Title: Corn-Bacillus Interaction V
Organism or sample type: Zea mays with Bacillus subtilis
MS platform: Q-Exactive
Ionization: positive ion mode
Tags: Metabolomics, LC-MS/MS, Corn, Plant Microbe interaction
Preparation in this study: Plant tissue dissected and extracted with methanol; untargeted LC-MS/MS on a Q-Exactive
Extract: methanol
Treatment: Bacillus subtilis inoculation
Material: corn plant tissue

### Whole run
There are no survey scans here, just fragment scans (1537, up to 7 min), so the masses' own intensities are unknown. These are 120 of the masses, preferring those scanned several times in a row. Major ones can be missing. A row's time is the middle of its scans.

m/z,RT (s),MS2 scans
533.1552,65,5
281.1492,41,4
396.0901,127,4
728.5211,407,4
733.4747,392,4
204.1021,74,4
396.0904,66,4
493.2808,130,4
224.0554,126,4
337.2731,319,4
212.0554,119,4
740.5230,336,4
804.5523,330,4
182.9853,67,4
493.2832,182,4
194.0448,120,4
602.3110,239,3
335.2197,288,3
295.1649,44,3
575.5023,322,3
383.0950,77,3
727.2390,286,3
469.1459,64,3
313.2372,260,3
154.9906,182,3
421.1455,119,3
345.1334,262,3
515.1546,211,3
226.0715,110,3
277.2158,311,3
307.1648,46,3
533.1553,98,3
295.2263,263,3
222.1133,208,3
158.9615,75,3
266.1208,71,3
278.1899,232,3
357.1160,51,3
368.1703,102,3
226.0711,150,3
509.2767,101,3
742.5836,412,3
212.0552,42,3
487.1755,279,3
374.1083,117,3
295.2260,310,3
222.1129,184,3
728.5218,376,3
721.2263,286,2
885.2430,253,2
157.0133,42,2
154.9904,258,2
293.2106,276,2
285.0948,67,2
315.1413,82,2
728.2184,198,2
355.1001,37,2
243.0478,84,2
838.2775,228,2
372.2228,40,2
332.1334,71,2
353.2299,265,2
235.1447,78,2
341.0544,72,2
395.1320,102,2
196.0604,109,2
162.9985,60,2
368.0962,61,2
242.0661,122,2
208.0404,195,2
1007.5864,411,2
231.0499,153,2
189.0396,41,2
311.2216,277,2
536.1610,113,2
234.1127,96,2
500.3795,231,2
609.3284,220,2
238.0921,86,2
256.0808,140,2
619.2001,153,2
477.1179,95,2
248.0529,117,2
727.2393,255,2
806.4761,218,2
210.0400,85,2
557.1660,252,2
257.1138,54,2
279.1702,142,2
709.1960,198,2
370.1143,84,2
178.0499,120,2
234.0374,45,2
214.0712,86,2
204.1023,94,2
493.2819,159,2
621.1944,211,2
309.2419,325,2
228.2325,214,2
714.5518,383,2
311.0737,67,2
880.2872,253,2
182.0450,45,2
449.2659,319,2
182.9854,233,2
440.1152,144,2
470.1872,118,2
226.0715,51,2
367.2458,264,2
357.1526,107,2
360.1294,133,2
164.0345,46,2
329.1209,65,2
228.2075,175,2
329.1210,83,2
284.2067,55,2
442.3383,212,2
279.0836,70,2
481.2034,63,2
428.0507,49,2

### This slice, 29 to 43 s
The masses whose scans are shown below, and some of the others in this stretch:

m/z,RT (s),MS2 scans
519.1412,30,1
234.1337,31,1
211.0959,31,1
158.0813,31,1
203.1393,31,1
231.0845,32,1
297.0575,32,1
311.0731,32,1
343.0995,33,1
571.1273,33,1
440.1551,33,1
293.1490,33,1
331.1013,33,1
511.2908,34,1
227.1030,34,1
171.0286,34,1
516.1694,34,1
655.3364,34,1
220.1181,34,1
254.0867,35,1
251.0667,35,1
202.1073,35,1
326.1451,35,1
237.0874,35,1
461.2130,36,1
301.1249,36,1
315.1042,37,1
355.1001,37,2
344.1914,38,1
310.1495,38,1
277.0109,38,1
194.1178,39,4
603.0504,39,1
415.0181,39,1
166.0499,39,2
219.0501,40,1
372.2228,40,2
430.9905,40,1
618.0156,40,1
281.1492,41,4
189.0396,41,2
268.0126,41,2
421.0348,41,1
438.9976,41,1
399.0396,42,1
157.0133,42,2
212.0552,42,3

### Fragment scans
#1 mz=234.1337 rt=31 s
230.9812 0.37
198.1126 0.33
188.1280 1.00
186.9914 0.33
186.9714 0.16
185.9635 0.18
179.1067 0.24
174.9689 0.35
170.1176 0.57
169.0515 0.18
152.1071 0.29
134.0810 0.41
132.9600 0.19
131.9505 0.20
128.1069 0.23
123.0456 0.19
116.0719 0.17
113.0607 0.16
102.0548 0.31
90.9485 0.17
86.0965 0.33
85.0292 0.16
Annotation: Ion formula C10H20NO5+; adduct and structure open.

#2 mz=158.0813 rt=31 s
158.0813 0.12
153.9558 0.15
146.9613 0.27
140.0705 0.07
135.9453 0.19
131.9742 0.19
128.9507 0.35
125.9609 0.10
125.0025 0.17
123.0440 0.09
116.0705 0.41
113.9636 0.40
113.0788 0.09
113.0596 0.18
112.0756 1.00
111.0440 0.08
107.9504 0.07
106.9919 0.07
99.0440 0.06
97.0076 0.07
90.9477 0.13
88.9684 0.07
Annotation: [M+H]+ of C7H11NO3; a weak lead is N-acetylproline, CC(=O)N1CCCC1C(=O)O or something close to it. Some main peaks are unassigned, so the spectrum may be mixed.

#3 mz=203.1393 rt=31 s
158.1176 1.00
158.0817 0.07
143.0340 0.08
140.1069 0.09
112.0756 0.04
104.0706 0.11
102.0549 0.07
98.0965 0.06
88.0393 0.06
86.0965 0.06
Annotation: Ion formula C9H19N2O3+; adduct and structure open. Confidence 0.98.
Assigned peaks:
  158.1176: C8H16NO2+ loss of CH3NO
  158.0817: C7H12NO3+ loss of C2H7N
  140.1069: C8H14NO+ loss of CH5NO2
  112.0756: C6H10NO+ loss of C3H9NO2
  104.0706: C4H10NO2+ loss of C5H9NO
  102.0549: C4H8NO2+
  98.0965: C6H12N+
  88.0393: C3H6NO2+
  86.0965: C5H12N+

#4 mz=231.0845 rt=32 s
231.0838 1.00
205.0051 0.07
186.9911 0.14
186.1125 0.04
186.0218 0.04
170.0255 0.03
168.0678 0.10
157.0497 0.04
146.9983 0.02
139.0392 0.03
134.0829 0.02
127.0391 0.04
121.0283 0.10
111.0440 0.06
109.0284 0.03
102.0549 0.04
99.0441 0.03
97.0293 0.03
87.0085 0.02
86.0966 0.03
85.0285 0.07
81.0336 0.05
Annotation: Low-mass fragments fit 127.0391 C6H7O3+, 102.0549 C4H8NO2+, 85.0285 C4H5O2+. No confident formula. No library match.

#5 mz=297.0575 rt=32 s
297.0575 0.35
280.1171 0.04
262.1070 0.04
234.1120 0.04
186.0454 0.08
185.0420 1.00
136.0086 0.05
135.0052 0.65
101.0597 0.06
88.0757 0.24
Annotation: Tentative composition C11H14NaO8+. Confidence 0.66.
Possible structures for C11H14O8 [M+Na]+ (probability):
  0.13 O=C(OC1OC(CO)C(O)C(O)C1O)c1ccco1 (in silico)
  0.03 Erigeroside, O=c1ccocc1OC1OC(CO)C(O)C(O)C1O
  0.84 other
Assigned peaks:
  297.0575: C11H14NaO8+ precursor
  185.0420: C6H10NaO5+
  135.0052: C5H4NaO3+
  101.0597: C5H9O2+

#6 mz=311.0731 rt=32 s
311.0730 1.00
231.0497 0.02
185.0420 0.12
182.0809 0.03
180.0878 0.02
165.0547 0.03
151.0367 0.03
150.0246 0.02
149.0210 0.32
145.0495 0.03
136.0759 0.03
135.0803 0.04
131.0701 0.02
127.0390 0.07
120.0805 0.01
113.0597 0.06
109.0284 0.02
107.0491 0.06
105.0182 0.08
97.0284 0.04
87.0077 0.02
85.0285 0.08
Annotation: Ion formula C12H16NaO8+; adduct and structure open. Possibly formed in the source. Confidence 0.94.
Assigned peaks:
  311.0730: C12H16NaO8+ precursor
  231.0497: C9H11O7+ loss of C3H5NaO
  185.0420: C6H10NaO5+
  165.0547: C9H9O3+
  151.0367: C6H8NaO3+
  149.0210: C6H6NaO3+
  145.0495: C6H9O4+
  135.0803: C9H11O+
  131.0701: C6H11O3+
  127.0390: C6H7O3+
  113.0597: C6H9O2+
  109.0284: C6H5O2+
  107.0491: C7H7O+
  105.0182: C3H5O4+
  97.0284: C5H5O2+
  87.0077: C3H3O3+
  85.0285: C4H5O2+

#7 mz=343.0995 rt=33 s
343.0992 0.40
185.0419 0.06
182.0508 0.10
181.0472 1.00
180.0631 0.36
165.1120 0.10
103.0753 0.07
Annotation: Tentative composition C13H20NaO9+. Confidence 0.65.
Assigned peaks:
  343.0992: C13H20NaO9+ precursor
  185.0419: C6H10NaO5+
  181.0472: C7H10NaO4+
  165.1120: C7H17O4+
  103.0753: C5H11O2+

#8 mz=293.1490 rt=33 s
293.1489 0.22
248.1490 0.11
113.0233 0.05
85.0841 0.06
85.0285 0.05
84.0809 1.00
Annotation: Tentative composition C15H21N2O4+. Confidence 0.52.
Assigned peaks:
  293.1489: C15H21N2O4+ precursor
  113.0233: C5H5O3+
  85.0285: C4H5O2+
  84.0809: C5H10N+

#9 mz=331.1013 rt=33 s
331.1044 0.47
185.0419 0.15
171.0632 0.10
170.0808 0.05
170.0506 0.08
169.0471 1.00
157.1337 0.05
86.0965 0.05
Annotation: Likely formula C12H20O9 ([M+Na]+, ion C12H20NaO9+). Confidence 0.86.
Assigned peaks:
  185.0419: C6H10NaO5+
  171.0632: C6H12NaO4+
  169.0471: C6H10NaO4+

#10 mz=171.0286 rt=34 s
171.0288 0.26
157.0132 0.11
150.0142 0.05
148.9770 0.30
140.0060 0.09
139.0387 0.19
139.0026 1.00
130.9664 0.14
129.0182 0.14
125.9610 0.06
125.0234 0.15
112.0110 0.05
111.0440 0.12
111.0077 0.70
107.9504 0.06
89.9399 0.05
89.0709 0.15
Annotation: Likely formula C7H6O5 ([M+H]+, ion C7H7O5+). Confidence 0.83.
Possible structures for C7H6O5 [M+H]+ (probability):
  0.35 methyl 2-(2,5-dioxofuran-3-yl)acetate, COC(=O)CC1=CC(=O)OC1=O
  0.65 other
Assigned peaks:
  171.0288: C7H7O5+ precursor
  157.0132: C6H5O5+ loss of CH2
  129.0182: C5H5O4+ loss of C2H2O
  125.0234: C6H5O3+ loss of CH2O2
  111.0077: C5H3O3+ loss of C2H4O2

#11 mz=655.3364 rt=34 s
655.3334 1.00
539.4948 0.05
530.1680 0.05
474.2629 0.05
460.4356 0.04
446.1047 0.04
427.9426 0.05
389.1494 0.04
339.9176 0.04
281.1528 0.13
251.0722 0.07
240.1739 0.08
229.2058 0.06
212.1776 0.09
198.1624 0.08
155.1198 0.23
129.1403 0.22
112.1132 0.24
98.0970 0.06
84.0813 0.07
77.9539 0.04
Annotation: Tentative composition C34H47N4O9+. A better scan would help confirm this.

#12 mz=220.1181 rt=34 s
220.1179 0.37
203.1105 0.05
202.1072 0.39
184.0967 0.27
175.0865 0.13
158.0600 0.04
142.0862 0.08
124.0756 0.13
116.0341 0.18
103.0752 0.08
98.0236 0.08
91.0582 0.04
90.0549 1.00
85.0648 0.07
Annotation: [M+H]+ of pantothenic acid (C9H17NO5); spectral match. CC(C)(CO)C(O)C(=O)NCCC(=O)O. (Organic oxygen compounds > Organooxygen compounds).
Assigned peaks:
  220.1179: C9H18NO5+ precursor
  202.1072: C9H16NO4+ loss of H2O
  184.0967: C9H14NO3+ loss of 2 H2O
  142.0862: C7H12NO2+ loss of C2H6O3
  124.0756: C7H10NO+
  116.0341: C4H6NO3+
  103.0752: C5H11O2+
  98.0236: C4H4NO2+
  90.0549: C3H8NO2+
  85.0648: C5H9O+

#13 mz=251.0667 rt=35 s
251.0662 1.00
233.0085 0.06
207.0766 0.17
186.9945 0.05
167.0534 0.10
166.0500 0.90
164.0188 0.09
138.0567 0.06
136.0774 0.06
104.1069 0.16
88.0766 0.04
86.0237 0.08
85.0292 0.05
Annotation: Neutral losses: CO2 to 207.0766. Low-mass fragments fit 86.0237 C3H4NO2+, 85.0292 C4H5O2+. Candidate ion formulas, none certain: C11H11N2O5+, score 0.39. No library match.

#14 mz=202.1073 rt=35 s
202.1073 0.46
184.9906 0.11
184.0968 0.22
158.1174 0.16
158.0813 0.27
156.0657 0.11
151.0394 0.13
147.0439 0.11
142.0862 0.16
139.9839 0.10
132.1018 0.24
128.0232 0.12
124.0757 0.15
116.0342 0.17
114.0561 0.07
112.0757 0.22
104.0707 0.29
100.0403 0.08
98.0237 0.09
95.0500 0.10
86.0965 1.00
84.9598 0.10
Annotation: Comes out with scan 12, and together they fit one molecule, C9H17NO5, as [M+H]+ there and [M+H-H2O]+ here. So this ion is probably C9H16NO4+.
Assigned peaks:
  202.1073: C9H16NO4+ precursor
  184.0968: C9H14NO3+ loss of H2O
  158.1174: C8H16NO2+ loss of CO2
  158.0813: C7H12NO3+ loss of C2H4O
  156.0657: C7H10NO3+ loss of C2H6O
  142.0862: C7H12NO2+ loss of C2H4O2
  132.1018: C6H14NO2+ loss of C3H2O2
  124.0757: C7H10NO+ loss of C2H6O3
  116.0342: C4H6NO3+ loss of C5H10O
  112.0757: C6H10NO+ loss of C3H6O3
  104.0707: C4H10NO2+ loss of C5H6O2
  100.0403: C4H6NO2+
  98.0237: C4H4NO2+
  95.0500: C6H7O+
  86.0965: C5H12N+

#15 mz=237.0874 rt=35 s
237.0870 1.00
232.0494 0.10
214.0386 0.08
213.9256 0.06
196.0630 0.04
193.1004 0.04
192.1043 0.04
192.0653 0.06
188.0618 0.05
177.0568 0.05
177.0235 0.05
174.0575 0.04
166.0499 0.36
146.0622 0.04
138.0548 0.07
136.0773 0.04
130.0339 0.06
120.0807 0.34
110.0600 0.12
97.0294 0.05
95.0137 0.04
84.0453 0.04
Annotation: [M+H]+ of C11H12N2O4; best candidate, uncertain: Formylkynurenine, NC(CC(=O)c1ccccc1NC=O)C(=O)O. A better scan would help confirm this. Confidence 0.54.
Possible structures for C11H12N2O4 [M+H]+ (probability):
  0.54 Formylkynurenine, NC(CC(=O)c1ccccc1NC=O)C(=O)O
  0.03 4-(2-aminophenyl)-2-formamido-4-oxobutanoic acid, Nc1ccccc1C(=O)CC(NC=O)C(=O)O
  0.43 other
Assigned peaks:
  237.0870: C11H13N2O4+ precursor
  192.0653: C10H10NO3+ loss of CH3NO
  166.0499: C8H8NO3+ loss of C3H5NO
  138.0548: C7H8NO2+ loss of C4H5NO2
  120.0807: C8H10N+
  110.0600: C6H8NO+
  97.0294: C5H5O2+
  95.0137: C5H3O2+
  84.0453: C4H6NO+

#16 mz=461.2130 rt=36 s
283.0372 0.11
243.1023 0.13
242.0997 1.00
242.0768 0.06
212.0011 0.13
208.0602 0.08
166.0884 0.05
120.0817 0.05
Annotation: Ion formula C18H34N2NaO10+; adduct and structure open. Confidence 0.97.
Assigned peaks:
  283.0372: C5H12N2NaO10+
  242.0997: C9H17NNaO5+
  208.0602: C10H10NO4+
  120.0817: C8H10N+

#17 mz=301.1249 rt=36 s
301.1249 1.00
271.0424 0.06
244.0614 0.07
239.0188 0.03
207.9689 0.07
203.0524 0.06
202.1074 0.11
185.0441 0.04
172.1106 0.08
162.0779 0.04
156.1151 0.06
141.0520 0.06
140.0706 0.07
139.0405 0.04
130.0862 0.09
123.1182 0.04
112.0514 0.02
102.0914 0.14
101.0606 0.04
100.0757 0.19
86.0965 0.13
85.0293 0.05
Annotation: Low-mass fragments fit 101.0606 C5H9O2+, 86.0965 C5H12N+, 85.0293 C4H5O2+. No confident formula. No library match.

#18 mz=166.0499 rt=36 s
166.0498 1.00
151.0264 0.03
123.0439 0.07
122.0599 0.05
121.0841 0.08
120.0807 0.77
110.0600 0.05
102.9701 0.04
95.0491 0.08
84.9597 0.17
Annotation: Tentative composition C8H8NO3+. A better scan would help confirm this.

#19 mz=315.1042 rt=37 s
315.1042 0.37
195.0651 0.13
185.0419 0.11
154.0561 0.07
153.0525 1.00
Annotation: Tentative composition C12H20NaO8+. A better scan would help confirm this. Confidence 0.74.
Assigned peaks:
  315.1042: C12H20NaO8+ precursor
  195.0651: C10H11O4+
  185.0419: C6H10NaO5+
  153.0525: C6H10NaO3+

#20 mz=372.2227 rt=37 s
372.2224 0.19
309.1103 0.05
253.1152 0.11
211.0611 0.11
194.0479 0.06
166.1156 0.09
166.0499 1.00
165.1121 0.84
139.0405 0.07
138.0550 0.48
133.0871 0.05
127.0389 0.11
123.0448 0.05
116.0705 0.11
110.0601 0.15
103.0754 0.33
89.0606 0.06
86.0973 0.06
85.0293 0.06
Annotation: Low-mass fragments fit 116.0705 C5H10NO2+, 89.0606 C4H9O2+, 86.0973 C5H12N+, 85.0293 C4H5O2+. No confident formula. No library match.

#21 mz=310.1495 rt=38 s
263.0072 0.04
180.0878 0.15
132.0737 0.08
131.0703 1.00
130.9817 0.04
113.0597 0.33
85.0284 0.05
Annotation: Likely formula C12H20O8 ([M+NH4]+, ion C12H24NO8+). Confidence 0.99.
Assigned peaks:
  131.0703: C6H11O3+
  113.0597: C6H9O2+
  85.0284: C4H5O2+

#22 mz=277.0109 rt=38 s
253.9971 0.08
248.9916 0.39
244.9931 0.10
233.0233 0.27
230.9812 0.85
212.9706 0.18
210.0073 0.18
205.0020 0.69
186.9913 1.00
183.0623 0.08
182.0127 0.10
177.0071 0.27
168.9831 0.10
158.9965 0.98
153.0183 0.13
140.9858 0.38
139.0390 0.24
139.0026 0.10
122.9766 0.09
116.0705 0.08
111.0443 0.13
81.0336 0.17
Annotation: Low-mass fragments fit 111.0443 C6H7O2+, 81.0336 C5H5O+. No confident formula. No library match.

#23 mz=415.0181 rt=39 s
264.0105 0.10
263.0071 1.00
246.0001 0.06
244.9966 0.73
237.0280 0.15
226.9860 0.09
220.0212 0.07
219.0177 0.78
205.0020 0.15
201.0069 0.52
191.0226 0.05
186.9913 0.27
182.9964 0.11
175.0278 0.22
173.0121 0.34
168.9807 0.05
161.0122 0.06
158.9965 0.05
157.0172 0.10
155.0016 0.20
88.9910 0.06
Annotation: Likely metal adduct ion. Confidence 0.69.

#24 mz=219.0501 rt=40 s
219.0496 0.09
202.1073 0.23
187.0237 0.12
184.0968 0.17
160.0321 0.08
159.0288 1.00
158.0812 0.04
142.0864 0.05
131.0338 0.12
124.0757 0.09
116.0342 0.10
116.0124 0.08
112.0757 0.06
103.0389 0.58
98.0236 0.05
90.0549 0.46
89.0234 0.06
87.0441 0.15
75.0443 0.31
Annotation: Likely formula C8H10O7 ([M+H]+, ion C8H11O7+). A better scan would help confirm this. Confidence 0.72.
Assigned peaks:
  219.0496: C8H11O7+ precursor
  187.0237: C7H7O6+ loss of CH4O
  159.0288: C6H7O5+ loss of C2H4O2
  131.0338: C5H7O4+ loss of C3H4O3
  103.0389: C4H7O3+
  89.0234: C3H5O3+
  87.0441: C4H7O2+
  75.0443: C3H7O2+

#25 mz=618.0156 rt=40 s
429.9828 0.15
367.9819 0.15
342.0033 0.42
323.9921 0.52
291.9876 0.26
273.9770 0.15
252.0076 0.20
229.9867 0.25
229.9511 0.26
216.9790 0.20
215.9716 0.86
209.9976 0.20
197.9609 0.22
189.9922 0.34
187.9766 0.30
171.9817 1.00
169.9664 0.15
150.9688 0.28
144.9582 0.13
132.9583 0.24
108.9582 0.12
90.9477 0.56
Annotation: Likely inorganic or metal-containing ion. Confidence 0.80.

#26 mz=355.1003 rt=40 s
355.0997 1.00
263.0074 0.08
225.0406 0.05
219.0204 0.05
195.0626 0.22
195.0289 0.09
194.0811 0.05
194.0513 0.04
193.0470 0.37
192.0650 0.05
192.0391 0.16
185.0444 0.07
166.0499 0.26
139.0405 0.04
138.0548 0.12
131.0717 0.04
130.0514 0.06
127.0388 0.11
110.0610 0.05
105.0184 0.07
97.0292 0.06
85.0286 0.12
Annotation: Likely formula C14H20O9 ([M+Na]+, ion C14H20NaO9+). Confidence 0.82.
Assigned peaks:
  355.0997: C14H20NaO9+ precursor
  225.0406: C10H9O6+
  195.0626: C8H12NaO4+
  195.0289: C9H7O5+
  193.0470: C8H10NaO4+
  192.0391: C8H9NaO4+•
  185.0444: C8H9O5+
  127.0388: C6H7O3+
  105.0184: C3H5O4+
  97.0292: C5H5O2+
  85.0286: C4H5O2+

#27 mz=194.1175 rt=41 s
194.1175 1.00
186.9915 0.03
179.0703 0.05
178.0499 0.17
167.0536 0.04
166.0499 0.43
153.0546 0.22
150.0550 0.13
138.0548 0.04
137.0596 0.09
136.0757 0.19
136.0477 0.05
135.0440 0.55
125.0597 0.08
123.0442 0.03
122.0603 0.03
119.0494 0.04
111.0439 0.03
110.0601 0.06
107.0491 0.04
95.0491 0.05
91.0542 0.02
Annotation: Likely formula C11H15NO2 ([M+H]+, ion C11H16NO2+). Confidence 0.86.
Possible structures for C11H15NO2 [M+H]+ (probability):
  0.07 1,3-Benzodioxolylbutanamine, CCC(N)Cc1ccc2c(c1)OCO2
  0.05 CNC(C)Cc1cccc(C(=O)O)c1 (in silico)
  0.88 other
Assigned peaks:
  194.1175: C11H16NO2+ precursor
  150.0550: C8H8NO2+ loss of C3H8
  138.0548: C7H8NO2+ loss of C4H8
  137.0596: C8H9O2+ loss of C3H7N
  136.0757: C8H10NO+ loss of C3H6O
  135.0440: C8H7O2+ loss of C3H9N
  125.0597: C7H9O2+ loss of C4H7N
  123.0442: C7H7O2+ loss of C4H9N
  122.0603: C7H8NO+ loss of C4H8O
  119.0494: C8H7O+ loss of C3H9NO
  111.0439: C6H7O2+ loss of C5H9N
  110.0601: C6H8NO+ loss of C5H8O
  107.0491: C7H7O+ loss of C4H9NO
  95.0491: C6H7O+ loss of C5H9NO
  91.0542: C7H7+

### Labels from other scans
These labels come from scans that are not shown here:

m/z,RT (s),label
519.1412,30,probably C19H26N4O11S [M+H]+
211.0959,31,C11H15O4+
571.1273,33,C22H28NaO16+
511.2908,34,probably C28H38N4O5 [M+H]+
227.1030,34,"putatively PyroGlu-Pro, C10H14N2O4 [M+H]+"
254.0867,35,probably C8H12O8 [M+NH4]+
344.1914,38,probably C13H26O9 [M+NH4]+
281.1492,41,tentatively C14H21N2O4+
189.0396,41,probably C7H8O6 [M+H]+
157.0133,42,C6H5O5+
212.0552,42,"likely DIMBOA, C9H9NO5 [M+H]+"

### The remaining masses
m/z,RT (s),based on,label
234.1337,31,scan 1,probably C10H20NO5+
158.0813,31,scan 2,"tentatively N-acetylproline or an isomer, C7H11NO3 [M+H]+ (the spectrum may be mixed)"
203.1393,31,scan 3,C9H19N2O3+
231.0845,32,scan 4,not assigned
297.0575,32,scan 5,tentatively C11H14NaO8+
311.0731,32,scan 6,C12H16NaO8+
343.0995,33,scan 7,tentatively C13H20NaO9+
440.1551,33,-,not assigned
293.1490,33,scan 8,tentatively C15H21N2O4+
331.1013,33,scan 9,probably C12H20O9 [M+Na]+
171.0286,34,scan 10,probably C7H6O5 [M+H]+
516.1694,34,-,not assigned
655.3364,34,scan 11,tentatively C34H47N4O9+
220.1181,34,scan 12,"putatively pantothenic acid, C9H17NO5 [M+H]+"
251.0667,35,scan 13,not assigned
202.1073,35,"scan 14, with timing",probably [M+H-H2O]+ of the molecule that gives 220.1181 (putatively pantothenic acid)
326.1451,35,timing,probably [M+NH4]+ of the molecule that gives 331.1013 (C12H20O9)
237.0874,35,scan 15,"tentatively Formylkynurenine, C11H12N2O4 [M+H]+"
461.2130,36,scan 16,C18H34N2NaO10+
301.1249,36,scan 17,not assigned
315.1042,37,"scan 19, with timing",probably [M+Na]+ of the molecule that gives 310.1495 (C12H20O8)
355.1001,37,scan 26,probably C14H20O9 [M+Na]+
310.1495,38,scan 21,probably C12H20O8 [M+NH4]+
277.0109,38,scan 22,not assigned
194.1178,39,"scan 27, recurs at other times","probably C11H15NO2 [M+H]+ (perhaps background, or a peak's tail)"
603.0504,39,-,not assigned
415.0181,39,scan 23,probably a metal adduct ion
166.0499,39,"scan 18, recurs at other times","tentatively C8H8NO3+ (perhaps background, or a peak's tail)"
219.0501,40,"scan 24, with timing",probably [M+H-H2O]+ of the molecule that gives 254.0867 (C8H12O8)
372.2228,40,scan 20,not assigned
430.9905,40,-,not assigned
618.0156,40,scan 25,probably an inorganic or metal-containing ion
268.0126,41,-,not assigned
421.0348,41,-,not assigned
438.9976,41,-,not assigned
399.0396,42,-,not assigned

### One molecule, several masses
- At 33 s, 2 masses probably come from one molecule, C12H20O9: 331.1013 [M+Na]+ and 326.1451 [M+NH4]+.
- At 34 s, 2 masses probably come from one molecule, putatively pantothenic acid (C9H17NO5): 220.1181 [M+H]+ and 202.1073 [M+H-H2O]+.
- At 35 s, 2 masses probably come from one molecule, C8H12O8: 254.0867 [M+NH4]+ and 219.0501 [M+H-H2O]+.
- At 38 s, 2 masses probably come from one molecule, C12H20O8: 310.1495 [M+NH4]+ and 315.1042 [M+Na]+.